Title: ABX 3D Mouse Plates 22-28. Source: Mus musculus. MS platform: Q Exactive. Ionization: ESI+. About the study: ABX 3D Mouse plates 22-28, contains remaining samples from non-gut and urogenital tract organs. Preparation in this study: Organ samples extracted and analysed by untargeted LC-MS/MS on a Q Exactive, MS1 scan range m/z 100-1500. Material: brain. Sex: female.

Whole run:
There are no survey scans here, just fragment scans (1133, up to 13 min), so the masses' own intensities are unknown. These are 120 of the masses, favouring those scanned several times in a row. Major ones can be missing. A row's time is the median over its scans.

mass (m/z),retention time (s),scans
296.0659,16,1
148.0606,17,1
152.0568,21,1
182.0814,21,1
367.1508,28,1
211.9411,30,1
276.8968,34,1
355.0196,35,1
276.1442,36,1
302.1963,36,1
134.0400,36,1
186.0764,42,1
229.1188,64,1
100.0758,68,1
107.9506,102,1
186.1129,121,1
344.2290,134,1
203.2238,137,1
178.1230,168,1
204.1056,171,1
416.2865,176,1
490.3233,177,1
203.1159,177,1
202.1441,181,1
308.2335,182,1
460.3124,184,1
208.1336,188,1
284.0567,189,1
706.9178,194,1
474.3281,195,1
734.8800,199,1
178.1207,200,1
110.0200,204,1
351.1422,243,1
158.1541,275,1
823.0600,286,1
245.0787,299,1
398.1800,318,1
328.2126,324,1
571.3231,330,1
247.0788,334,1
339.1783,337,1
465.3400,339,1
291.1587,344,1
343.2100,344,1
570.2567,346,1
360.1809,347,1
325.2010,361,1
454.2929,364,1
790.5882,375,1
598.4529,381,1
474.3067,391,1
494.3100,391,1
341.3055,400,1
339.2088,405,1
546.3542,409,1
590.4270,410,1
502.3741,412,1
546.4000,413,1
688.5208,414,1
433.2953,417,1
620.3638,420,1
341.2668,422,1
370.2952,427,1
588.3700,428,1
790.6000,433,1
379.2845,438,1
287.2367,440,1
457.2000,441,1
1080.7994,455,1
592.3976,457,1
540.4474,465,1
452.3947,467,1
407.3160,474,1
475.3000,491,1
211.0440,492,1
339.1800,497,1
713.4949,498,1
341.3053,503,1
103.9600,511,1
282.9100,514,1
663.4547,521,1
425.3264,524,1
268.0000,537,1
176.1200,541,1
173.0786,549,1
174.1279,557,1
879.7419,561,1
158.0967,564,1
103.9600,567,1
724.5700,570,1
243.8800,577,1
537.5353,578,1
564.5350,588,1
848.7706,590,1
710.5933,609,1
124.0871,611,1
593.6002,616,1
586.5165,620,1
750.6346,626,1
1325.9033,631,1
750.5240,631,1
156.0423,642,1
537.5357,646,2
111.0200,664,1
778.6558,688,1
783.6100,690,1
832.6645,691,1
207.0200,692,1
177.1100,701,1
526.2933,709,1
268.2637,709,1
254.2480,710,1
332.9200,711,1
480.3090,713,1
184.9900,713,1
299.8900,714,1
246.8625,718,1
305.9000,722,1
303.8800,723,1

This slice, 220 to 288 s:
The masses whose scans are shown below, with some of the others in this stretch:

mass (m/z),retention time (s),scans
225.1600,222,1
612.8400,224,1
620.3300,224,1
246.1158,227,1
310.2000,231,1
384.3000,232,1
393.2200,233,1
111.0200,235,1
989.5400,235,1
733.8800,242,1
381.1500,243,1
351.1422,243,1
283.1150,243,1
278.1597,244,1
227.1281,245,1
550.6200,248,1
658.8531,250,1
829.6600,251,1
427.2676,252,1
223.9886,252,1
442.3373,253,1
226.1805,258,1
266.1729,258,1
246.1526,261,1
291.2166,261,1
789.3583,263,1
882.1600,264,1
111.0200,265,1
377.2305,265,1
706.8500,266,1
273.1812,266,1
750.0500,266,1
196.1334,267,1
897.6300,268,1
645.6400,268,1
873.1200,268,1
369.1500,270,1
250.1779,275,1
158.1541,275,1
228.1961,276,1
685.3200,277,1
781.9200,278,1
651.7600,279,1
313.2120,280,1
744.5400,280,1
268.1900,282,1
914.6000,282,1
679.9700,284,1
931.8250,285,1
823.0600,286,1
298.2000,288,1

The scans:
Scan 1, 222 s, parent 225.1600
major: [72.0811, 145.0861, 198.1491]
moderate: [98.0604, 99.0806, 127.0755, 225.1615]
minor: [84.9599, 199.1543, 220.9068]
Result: Neutral losses: HCN to 198.1491. Tentative formulas, best first: C12H21N2O2+ 0.79. If C12H21N2O2+: peaks explained: 198.1491 C11H20NO2+, 127.0755 C7H11O2+, 99.0806 C6H11O+, 98.0604 C5H8NO+, 72.0811 C4H10N+. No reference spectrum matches.

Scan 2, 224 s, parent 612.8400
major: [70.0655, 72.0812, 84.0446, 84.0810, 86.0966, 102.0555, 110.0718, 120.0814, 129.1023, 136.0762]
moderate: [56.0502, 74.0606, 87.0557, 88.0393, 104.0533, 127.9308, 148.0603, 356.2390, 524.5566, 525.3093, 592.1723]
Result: By mass alone: 136.0762 C8H10NO+, 129.1023 C6H13N2O+, 120.0814 C8H10N+, 102.0555 C4H8NO2+, 88.0393 C3H6NO2+, 87.0557 C3H7N2O+, 86.0966 C5H12N+, 84.0810 C5H10N+, 84.0446 C4H6NO+, 74.0606 C3H8NO+, 72.0812 C4H10N+, 70.0655 C4H8N+, 56.0502 C3H6N+. Possible markers: 136.0762 (tyrosine immonium), 120.0814 (phenylalanine immonium), 86.0966 (leucine or isoleucine immonium). No confident formula. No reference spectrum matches.

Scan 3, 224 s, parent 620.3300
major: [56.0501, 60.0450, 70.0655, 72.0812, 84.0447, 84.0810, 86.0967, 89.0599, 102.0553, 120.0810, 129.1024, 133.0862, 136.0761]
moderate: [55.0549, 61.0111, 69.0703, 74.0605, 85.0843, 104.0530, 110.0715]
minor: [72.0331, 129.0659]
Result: By mass alone: 136.0761 C8H10NO+, 133.0862 C6H13O3+, 129.1024 C6H13N2O+, 120.0810 C8H10N+, 110.0715 C5H8N3+, 102.0553 C4H8NO2+, 89.0599 C4H9O2+, 86.0967 C5H12N+, 84.0810 C5H10N+, 84.0447 C4H6NO+, 74.0605 C3H8NO+, 72.0812 C4H10N+, 70.0655 C4H8N+, 69.0703 C5H9+, 60.0450 C2H6NO+, 56.0501 C3H6N+, 55.0549 C4H7+. Possible markers: 136.0761 (tyrosine immonium), 133.0862 (polyethylene glycol unit), 120.0810 (phenylalanine immonium). Tentative formulas, best first: C30H46N5O9+ 0.19. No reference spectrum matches.

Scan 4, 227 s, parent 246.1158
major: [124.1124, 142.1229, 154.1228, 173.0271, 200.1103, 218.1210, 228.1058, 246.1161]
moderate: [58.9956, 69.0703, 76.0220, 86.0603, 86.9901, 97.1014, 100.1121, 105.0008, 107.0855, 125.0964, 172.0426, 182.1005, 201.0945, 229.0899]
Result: Ion formula C11H20NO3S+; adduct and structure open. (p = 0.98). Likely class: Carboxylic acids and derivatives.
Assigned peaks:
- 246.1161: precursor
- 229.0899: C11H17O3S+
- 228.1058: C11H18NO2S+
- 218.1210: C10H20NO2S+
- 201.0945: C10H17O2S+
- 200.1103: C10H18NOS+
- 182.1005: C10H16NS+
- 173.0271: C7H9O3S+
- 172.0426: C7H10NO2S+
- 154.1228: C9H16NO+
- 142.1229: C8H16NO+
- 125.0964: C8H13O+
- 124.1124: C8H14N+
- 107.0855: C8H11+
- 105.0008: C3H5O2S+
- 100.1121: C6H14N+
- 97.1014: C7H13+
- 86.9901: C3H3OS+
- 86.0603: C4H8NO+
- 76.0220: C2H6NS+
- 69.0703: C5H9+
- 58.9956: C2H3S+

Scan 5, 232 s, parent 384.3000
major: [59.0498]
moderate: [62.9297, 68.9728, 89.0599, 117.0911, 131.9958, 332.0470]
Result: By mass alone: 117.0911 C6H13O2+, 89.0599 C4H9O2+, 59.0498 C3H7O+. No confident formula. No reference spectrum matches.

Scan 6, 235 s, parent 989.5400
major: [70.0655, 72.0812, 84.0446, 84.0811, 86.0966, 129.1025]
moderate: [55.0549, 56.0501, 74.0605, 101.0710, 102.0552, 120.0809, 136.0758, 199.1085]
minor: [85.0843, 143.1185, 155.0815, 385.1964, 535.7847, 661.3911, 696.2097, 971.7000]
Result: By mass alone: 136.0758 C8H10NO+, 129.1025 C6H13N2O+, 120.0809 C8H10N+, 102.0552 C4H8NO2+, 101.0710 C4H9N2O+, 86.0966 C5H12N+, 84.0811 C5H10N+, 84.0446 C4H6NO+, 74.0605 C3H8NO+, 72.0812 C4H10N+, 70.0655 C4H8N+, 56.0501 C3H6N+, 55.0549 C4H7+. Possible markers: 136.0758 (tyrosine immonium), 120.0809 (phenylalanine immonium), 86.0966 (leucine or isoleucine immonium). No confident formula. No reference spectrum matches.

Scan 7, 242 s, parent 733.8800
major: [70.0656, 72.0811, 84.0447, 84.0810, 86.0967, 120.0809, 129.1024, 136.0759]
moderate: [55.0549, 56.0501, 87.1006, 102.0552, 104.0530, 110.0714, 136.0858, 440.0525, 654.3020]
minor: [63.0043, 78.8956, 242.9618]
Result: By mass alone: 136.0759 C8H10NO+, 129.1024 C6H13N2O+, 120.0809 C8H10N+, 110.0714 C5H8N3+, 102.0552 C4H8NO2+, 86.0967 C5H12N+, 84.0810 C5H10N+, 84.0447 C4H6NO+, 72.0811 C4H10N+, 70.0656 C4H8N+, 56.0501 C3H6N+, 55.0549 C4H7+. Possible markers: 136.0759 (tyrosine immonium), 120.0809 (phenylalanine immonium), 110.0714 (histidine immonium). No confident formula. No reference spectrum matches.

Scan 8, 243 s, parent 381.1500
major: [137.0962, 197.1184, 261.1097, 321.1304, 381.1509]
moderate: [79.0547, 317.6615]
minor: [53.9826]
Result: Likely formula C17H26O8 ([M+Na]+, ion C17H26NaO8+). (p = 0.99). Likely class: Carboxylic acids and derivatives.
Assigned peaks:
- 381.1509: precursor
- 321.1304: C15H22NaO6+
- 261.1097: C13H18NaO4+
- 197.1184: C11H17O3+
- 137.0962: C9H13O+
- 79.0547: C6H7+
Chance of each structure for C17H26O8 [M+Na]+:
- 0.07 CCC(=O)C(OC(C)=O)C1OC(C)C(C)C(OC(C)=O)C1OC(C)=O
- 0.06 CCC1CC(COC(C)=O)C(OC(C)=O)C(OC(C)=O)C1OC(C)=O
- 0.87 other

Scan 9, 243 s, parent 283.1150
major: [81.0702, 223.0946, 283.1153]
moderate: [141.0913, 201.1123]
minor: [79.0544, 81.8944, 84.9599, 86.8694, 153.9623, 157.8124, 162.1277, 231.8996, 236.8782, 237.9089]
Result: Likely formula C12H20O6 ([M+Na]+, ion C12H20NaO6+). (p = 0.98). Likely class: Carboxylic acids and derivatives.
Assigned peaks:
- 283.1153: precursor
- 223.0946: C10H16NaO4+
- 201.1123: C10H17O4+
- 141.0913: C8H13O2+
- 81.0702: C6H9+
- 79.0544: C6H7+
Chance of each structure for C12H20O6 [M+Na]+:
- 0.12 2,2-bis(acetyloxymethyl)butyl acetate, CCC(COC(C)=O)(COC(C)=O)COC(C)=O
- 0.11 4,6-diacetyloxyhexyl acetate, CC(=O)OCCCC(CCOC(C)=O)OC(C)=O
- 0.03 4,5-diacetyloxyhexyl acetate, CC(=O)OCCCC(OC(C)=O)C(C)OC(C)=O
- 0.74 other

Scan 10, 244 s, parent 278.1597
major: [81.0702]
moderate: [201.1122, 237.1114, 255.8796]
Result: Elutes with scan 9, and together they fit one molecule, C12H20O6, as [M+Na]+ there and [M+NH4]+ here. So this ion is probably C12H24NO6+.
Assigned peaks:
- 201.1122: C10H17O4+
- 81.0702: C6H9+

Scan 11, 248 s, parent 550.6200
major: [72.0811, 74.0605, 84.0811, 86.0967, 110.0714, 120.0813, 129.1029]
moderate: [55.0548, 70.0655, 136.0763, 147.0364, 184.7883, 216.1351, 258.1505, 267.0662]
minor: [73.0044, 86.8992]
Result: By mass alone: 136.0763 C8H10NO+, 129.1029 C6H13N2O+, 120.0813 C8H10N+, 110.0714 C5H8N3+, 86.0967 C5H12N+, 84.0811 C5H10N+, 74.0605 C3H8NO+, 72.0811 C4H10N+, 70.0655 C4H8N+, 55.0548 C4H7+. Possible markers: 120.0813 (phenylalanine immonium), 110.0714 (histidine immonium), 86.0967 (leucine or isoleucine immonium). No confident formula. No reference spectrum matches.

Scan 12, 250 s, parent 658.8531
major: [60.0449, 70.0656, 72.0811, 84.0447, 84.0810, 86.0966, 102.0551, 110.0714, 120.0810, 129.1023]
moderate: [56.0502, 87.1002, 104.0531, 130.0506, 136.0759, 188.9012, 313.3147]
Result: By mass alone: 136.0759 C8H10NO+, 130.0506 C5H8NO3+, 129.1023 C6H13N2O+, 120.0810 C8H10N+, 110.0714 C5H8N3+, 102.0551 C4H8NO2+, 86.0966 C5H12N+, 84.0810 C5H10N+, 84.0447 C4H6NO+, 72.0811 C4H10N+, 70.0656 C4H8N+, 60.0449 C2H6NO+, 56.0502 C3H6N+. Possible markers: 120.0810 (phenylalanine immonium), 110.0714 (histidine immonium), 86.0966 (leucine or isoleucine immonium). No confident formula. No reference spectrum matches.

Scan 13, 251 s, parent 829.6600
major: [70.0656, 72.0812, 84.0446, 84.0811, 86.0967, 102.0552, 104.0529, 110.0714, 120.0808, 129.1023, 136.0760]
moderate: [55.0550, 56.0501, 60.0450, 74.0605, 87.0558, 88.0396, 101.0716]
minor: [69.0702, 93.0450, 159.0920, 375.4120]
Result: By mass alone: 136.0760 C8H10NO+, 129.1023 C6H13N2O+, 120.0808 C8H10N+, 110.0714 C5H8N3+, 102.0552 C4H8NO2+, 101.0716 C4H9N2O+, 88.0396 C3H6NO2+, 87.0558 C3H7N2O+, 86.0967 C5H12N+, 84.0811 C5H10N+, 84.0446 C4H6NO+, 74.0605 C3H8NO+, 72.0812 C4H10N+, 70.0656 C4H8N+, 60.0450 C2H6NO+, 56.0501 C3H6N+. Possible markers: 136.0760 (tyrosine immonium), 120.0808 (phenylalanine immonium), 110.0714 (histidine immonium). No confident formula. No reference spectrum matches.

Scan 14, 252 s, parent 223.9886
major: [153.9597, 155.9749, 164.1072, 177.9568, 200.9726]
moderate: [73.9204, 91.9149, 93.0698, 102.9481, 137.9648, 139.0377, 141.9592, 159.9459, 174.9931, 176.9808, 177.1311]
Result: Reads as inorganic or metal-containing ion. (p = 0.80)

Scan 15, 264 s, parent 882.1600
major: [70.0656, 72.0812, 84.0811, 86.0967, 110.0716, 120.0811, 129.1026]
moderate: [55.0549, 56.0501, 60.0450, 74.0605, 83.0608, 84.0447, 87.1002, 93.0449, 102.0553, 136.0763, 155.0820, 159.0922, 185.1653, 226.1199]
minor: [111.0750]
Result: By mass alone: 159.0922 C10H11N2+, 155.0820 C7H11N2O2+, 136.0763 C8H10NO+, 129.1026 C6H13N2O+, 120.0811 C8H10N+, 110.0716 C5H8N3+, 102.0553 C4H8NO2+, 93.0449 C5H5N2+, 86.0967 C5H12N+, 84.0811 C5H10N+, 84.0447 C4H6NO+, 83.0608 C4H7N2+, 74.0605 C3H8NO+, 72.0812 C4H10N+, 70.0656 C4H8N+, 60.0450 C2H6NO+, 56.0501 C3H6N+, 55.0549 C4H7+. Possible markers: 120.0811 (phenylalanine immonium), 110.0716 (histidine immonium), 86.0967 (leucine or isoleucine immonium). No confident formula. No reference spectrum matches.

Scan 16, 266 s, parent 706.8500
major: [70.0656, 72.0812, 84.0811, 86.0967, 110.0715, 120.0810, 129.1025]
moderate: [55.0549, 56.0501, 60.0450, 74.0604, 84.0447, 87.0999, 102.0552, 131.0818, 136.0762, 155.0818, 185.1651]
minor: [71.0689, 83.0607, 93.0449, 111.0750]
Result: By mass alone: 155.0818 C7H11N2O2+, 136.0762 C8H10NO+, 131.0818 C5H11N2O2+, 129.1025 C6H13N2O+, 120.0810 C8H10N+, 110.0715 C5H8N3+, 102.0552 C4H8NO2+, 86.0967 C5H12N+, 84.0811 C5H10N+, 84.0447 C4H6NO+, 74.0604 C3H8NO+, 72.0812 C4H10N+, 70.0656 C4H8N+, 60.0450 C2H6NO+, 56.0501 C3H6N+, 55.0549 C4H7+. Possible markers: 120.0810 (phenylalanine immonium), 110.0715 (histidine immonium), 86.0967 (leucine or isoleucine immonium). No confident formula. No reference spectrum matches.

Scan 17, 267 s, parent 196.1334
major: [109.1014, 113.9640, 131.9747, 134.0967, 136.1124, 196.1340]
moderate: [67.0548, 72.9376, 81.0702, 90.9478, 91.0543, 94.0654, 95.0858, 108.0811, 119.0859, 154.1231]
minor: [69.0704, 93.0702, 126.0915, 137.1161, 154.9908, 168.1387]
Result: Ion formula C11H18NO2+; adduct and structure open. (p = 0.99).
Assigned peaks:
- 196.1340: precursor
- 154.1231: C9H16NO+
- 136.1124: C9H14N+
- 134.0967: C9H12N+
- 126.0915: C7H12NO+
- 119.0859: C9H11+
- 109.1014: C8H13+
- 108.0811: C7H10N+
- 95.0858: C7H11+
- 94.0654: C6H8N+
- 93.0702: C7H9+
- 91.0543: C7H7+
- 81.0702: C6H9+
- 67.0548: C5H7+

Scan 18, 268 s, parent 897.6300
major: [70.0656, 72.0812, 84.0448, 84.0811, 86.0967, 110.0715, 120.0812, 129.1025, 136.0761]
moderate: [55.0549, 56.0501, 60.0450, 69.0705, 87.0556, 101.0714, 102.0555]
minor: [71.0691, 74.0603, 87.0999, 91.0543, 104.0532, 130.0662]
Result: By mass alone: 136.0761 C8H10NO+, 129.1025 C6H13N2O+, 120.0812 C8H10N+, 110.0715 C5H8N3+, 102.0555 C4H8NO2+, 101.0714 C4H9N2O+, 87.0556 C3H7N2O+, 86.0967 C5H12N+, 84.0811 C5H10N+, 84.0448 C4H6NO+, 72.0812 C4H10N+, 70.0656 C4H8N+, 69.0705 C5H9+, 60.0450 C2H6NO+, 56.0501 C3H6N+, 55.0549 C4H7+. Possible markers: 136.0761 (tyrosine immonium), 120.0812 (phenylalanine immonium), 110.0715 (histidine immonium). No confident formula. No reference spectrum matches.

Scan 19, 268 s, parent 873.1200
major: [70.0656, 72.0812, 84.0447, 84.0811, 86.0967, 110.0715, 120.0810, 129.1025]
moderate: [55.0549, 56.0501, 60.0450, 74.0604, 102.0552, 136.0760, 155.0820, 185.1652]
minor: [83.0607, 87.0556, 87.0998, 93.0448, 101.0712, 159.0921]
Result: By mass alone: 155.0820 C7H11N2O2+, 136.0760 C8H10NO+, 129.1025 C6H13N2O+, 120.0810 C8H10N+, 110.0715 C5H8N3+, 102.0552 C4H8NO2+, 86.0967 C5H12N+, 84.0811 C5H10N+, 84.0447 C4H6NO+, 74.0604 C3H8NO+, 72.0812 C4H10N+, 70.0656 C4H8N+, 60.0450 C2H6NO+, 56.0501 C3H6N+, 55.0549 C4H7+. Possible markers: 120.0810 (phenylalanine immonium), 110.0715 (histidine immonium), 86.0967 (leucine or isoleucine immonium). No confident formula. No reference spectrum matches.

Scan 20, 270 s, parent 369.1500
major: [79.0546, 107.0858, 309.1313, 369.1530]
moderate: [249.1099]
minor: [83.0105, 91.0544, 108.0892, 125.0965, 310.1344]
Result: By mass alone: 107.0858 C8H11+, 79.0546 C6H7+. No confident formula. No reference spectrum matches.

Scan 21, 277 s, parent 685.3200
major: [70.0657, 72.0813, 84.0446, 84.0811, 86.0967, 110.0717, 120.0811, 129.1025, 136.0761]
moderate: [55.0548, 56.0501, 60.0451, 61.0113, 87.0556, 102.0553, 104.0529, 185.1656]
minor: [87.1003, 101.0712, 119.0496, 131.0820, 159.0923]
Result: By mass alone: 136.0761 C8H10NO+, 129.1025 C6H13N2O+, 120.0811 C8H10N+, 110.0717 C5H8N3+, 102.0553 C4H8NO2+, 87.0556 C3H7N2O+, 86.0967 C5H12N+, 84.0811 C5H10N+, 84.0446 C4H6NO+, 72.0813 C4H10N+, 70.0657 C4H8N+, 60.0451 C2H6NO+, 56.0501 C3H6N+, 55.0548 C4H7+. Possible markers: 136.0761 (tyrosine immonium), 120.0811 (phenylalanine immonium), 110.0717 (histidine immonium). No confident formula. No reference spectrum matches.

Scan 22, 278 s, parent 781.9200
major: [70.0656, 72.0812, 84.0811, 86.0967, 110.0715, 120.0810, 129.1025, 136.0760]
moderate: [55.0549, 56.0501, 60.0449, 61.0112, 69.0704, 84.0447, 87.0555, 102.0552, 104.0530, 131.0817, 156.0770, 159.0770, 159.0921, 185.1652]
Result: By mass alone: 159.0921 C10H11N2+, 159.0770 C6H11N2O3+, 156.0770 C6H10N3O2+, 136.0760 C8H10NO+, 131.0817 C5H11N2O2+, 129.1025 C6H13N2O+, 120.0810 C8H10N+, 110.0715 C5H8N3+, 102.0552 C4H8NO2+, 87.0555 C3H7N2O+, 86.0967 C5H12N+, 84.0811 C5H10N+, 84.0447 C4H6NO+, 72.0812 C4H10N+, 70.0656 C4H8N+, 69.0704 C5H9+, 60.0449 C2H6NO+, 56.0501 C3H6N+, 55.0549 C4H7+. Possible markers: 136.0760 (tyrosine immonium), 120.0810 (phenylalanine immonium), 110.0715 (histidine immonium). No confident formula. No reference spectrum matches.

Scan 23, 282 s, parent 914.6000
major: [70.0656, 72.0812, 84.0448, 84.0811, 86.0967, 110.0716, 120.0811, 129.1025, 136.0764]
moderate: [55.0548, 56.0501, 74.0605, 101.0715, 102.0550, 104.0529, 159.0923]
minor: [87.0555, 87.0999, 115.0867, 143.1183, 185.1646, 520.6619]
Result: By mass alone: 159.0923 C10H11N2+, 136.0764 C8H10NO+, 129.1025 C6H13N2O+, 120.0811 C8H10N+, 110.0716 C5H8N3+, 102.0550 C4H8NO2+, 101.0715 C4H9N2O+, 86.0967 C5H12N+, 84.0811 C5H10N+, 84.0448 C4H6NO+, 74.0605 C3H8NO+, 72.0812 C4H10N+, 70.0656 C4H8N+, 56.0501 C3H6N+, 55.0548 C4H7+. Possible markers: 159.0923 (tryptophan immonium), 136.0764 (tyrosine immonium), 120.0811 (phenylalanine immonium). No confident formula. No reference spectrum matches.

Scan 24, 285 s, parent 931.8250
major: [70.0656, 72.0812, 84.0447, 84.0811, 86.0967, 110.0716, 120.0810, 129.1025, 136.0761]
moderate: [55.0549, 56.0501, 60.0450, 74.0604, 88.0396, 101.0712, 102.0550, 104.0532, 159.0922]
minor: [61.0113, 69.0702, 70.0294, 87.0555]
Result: By mass alone: 159.0922 C10H11N2+, 136.0761 C8H10NO+, 129.1025 C6H13N2O+, 120.0810 C8H10N+, 110.0716 C5H8N3+, 102.0550 C4H8NO2+, 101.0712 C4H9N2O+, 88.0396 C3H6NO2+, 86.0967 C5H12N+, 84.0811 C5H10N+, 84.0447 C4H6NO+, 74.0604 C3H8NO+, 72.0812 C4H10N+, 70.0656 C4H8N+, 60.0450 C2H6NO+, 56.0501 C3H6N+, 55.0549 C4H7+. Possible markers: 136.0761 (tyrosine immonium), 120.0810 (phenylalanine immonium), 110.0716 (histidine immonium). No confident formula. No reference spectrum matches.

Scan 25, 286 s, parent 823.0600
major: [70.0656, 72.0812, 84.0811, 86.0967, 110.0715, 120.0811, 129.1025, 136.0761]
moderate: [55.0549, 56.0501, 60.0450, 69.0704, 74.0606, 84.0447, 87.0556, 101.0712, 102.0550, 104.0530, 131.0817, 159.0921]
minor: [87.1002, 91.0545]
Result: By mass alone: 159.0921 C10H11N2+, 136.0761 C8H10NO+, 131.0817 C5H11N2O2+, 129.1025 C6H13N2O+, 120.0811 C8H10N+, 110.0715 C5H8N3+, 102.0550 C4H8NO2+, 101.0712 C4H9N2O+, 87.0556 C3H7N2O+, 86.0967 C5H12N+, 84.0811 C5H10N+, 84.0447 C4H6NO+, 74.0606 C3H8NO+, 72.0812 C4H10N+, 70.0656 C4H8N+, 69.0704 C5H9+, 60.0450 C2H6NO+, 56.0501 C3H6N+, 55.0549 C4H7+. Possible markers: 136.0761 (tyrosine immonium), 120.0811 (phenylalanine immonium), 110.0715 (histidine immonium). No confident formula. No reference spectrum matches.

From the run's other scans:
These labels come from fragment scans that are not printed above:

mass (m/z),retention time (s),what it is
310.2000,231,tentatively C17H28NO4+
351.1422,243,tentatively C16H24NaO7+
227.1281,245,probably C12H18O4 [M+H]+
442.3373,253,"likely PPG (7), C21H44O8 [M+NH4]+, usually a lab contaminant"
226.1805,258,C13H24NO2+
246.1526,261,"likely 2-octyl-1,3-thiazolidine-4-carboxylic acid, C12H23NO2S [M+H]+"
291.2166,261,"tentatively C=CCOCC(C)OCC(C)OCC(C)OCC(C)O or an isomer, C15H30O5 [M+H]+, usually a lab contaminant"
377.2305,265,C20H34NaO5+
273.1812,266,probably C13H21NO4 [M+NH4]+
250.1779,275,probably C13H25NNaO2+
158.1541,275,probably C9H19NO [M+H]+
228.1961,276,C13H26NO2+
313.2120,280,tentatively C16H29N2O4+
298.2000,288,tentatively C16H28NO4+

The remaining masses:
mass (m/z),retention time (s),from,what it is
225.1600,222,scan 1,unknown
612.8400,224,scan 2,unknown
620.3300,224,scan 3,unknown
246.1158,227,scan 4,C11H20NO3S+
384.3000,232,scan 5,unknown
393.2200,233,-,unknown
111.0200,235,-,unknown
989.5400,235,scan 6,unknown
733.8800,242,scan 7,unknown
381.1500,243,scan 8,probably C17H26O8 [M+Na]+
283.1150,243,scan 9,probably C12H20O6 [M+Na]+
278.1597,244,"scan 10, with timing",probably [M+NH4]+ of the molecule that gives 283.1150 (C12H20O6)
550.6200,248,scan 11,unknown
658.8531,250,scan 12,unknown
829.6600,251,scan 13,unknown
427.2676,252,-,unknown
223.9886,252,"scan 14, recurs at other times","probably an inorganic or metal-containing ion (perhaps background, or a peak's tail)"
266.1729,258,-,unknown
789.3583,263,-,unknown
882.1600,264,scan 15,unknown
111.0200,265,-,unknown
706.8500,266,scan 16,unknown
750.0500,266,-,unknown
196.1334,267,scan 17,C11H18NO2+
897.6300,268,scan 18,unknown
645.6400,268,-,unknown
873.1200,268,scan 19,unknown
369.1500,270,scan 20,unknown
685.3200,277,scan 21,unknown
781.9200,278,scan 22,unknown
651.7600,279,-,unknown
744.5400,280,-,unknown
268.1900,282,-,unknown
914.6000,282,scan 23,unknown
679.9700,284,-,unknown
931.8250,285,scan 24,unknown
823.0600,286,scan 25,unknown

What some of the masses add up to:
- At 243 s, 2 masses probably come from one molecule, C12H20O6: 283.1150 [M+Na]+ and 278.1597 [M+NH4]+.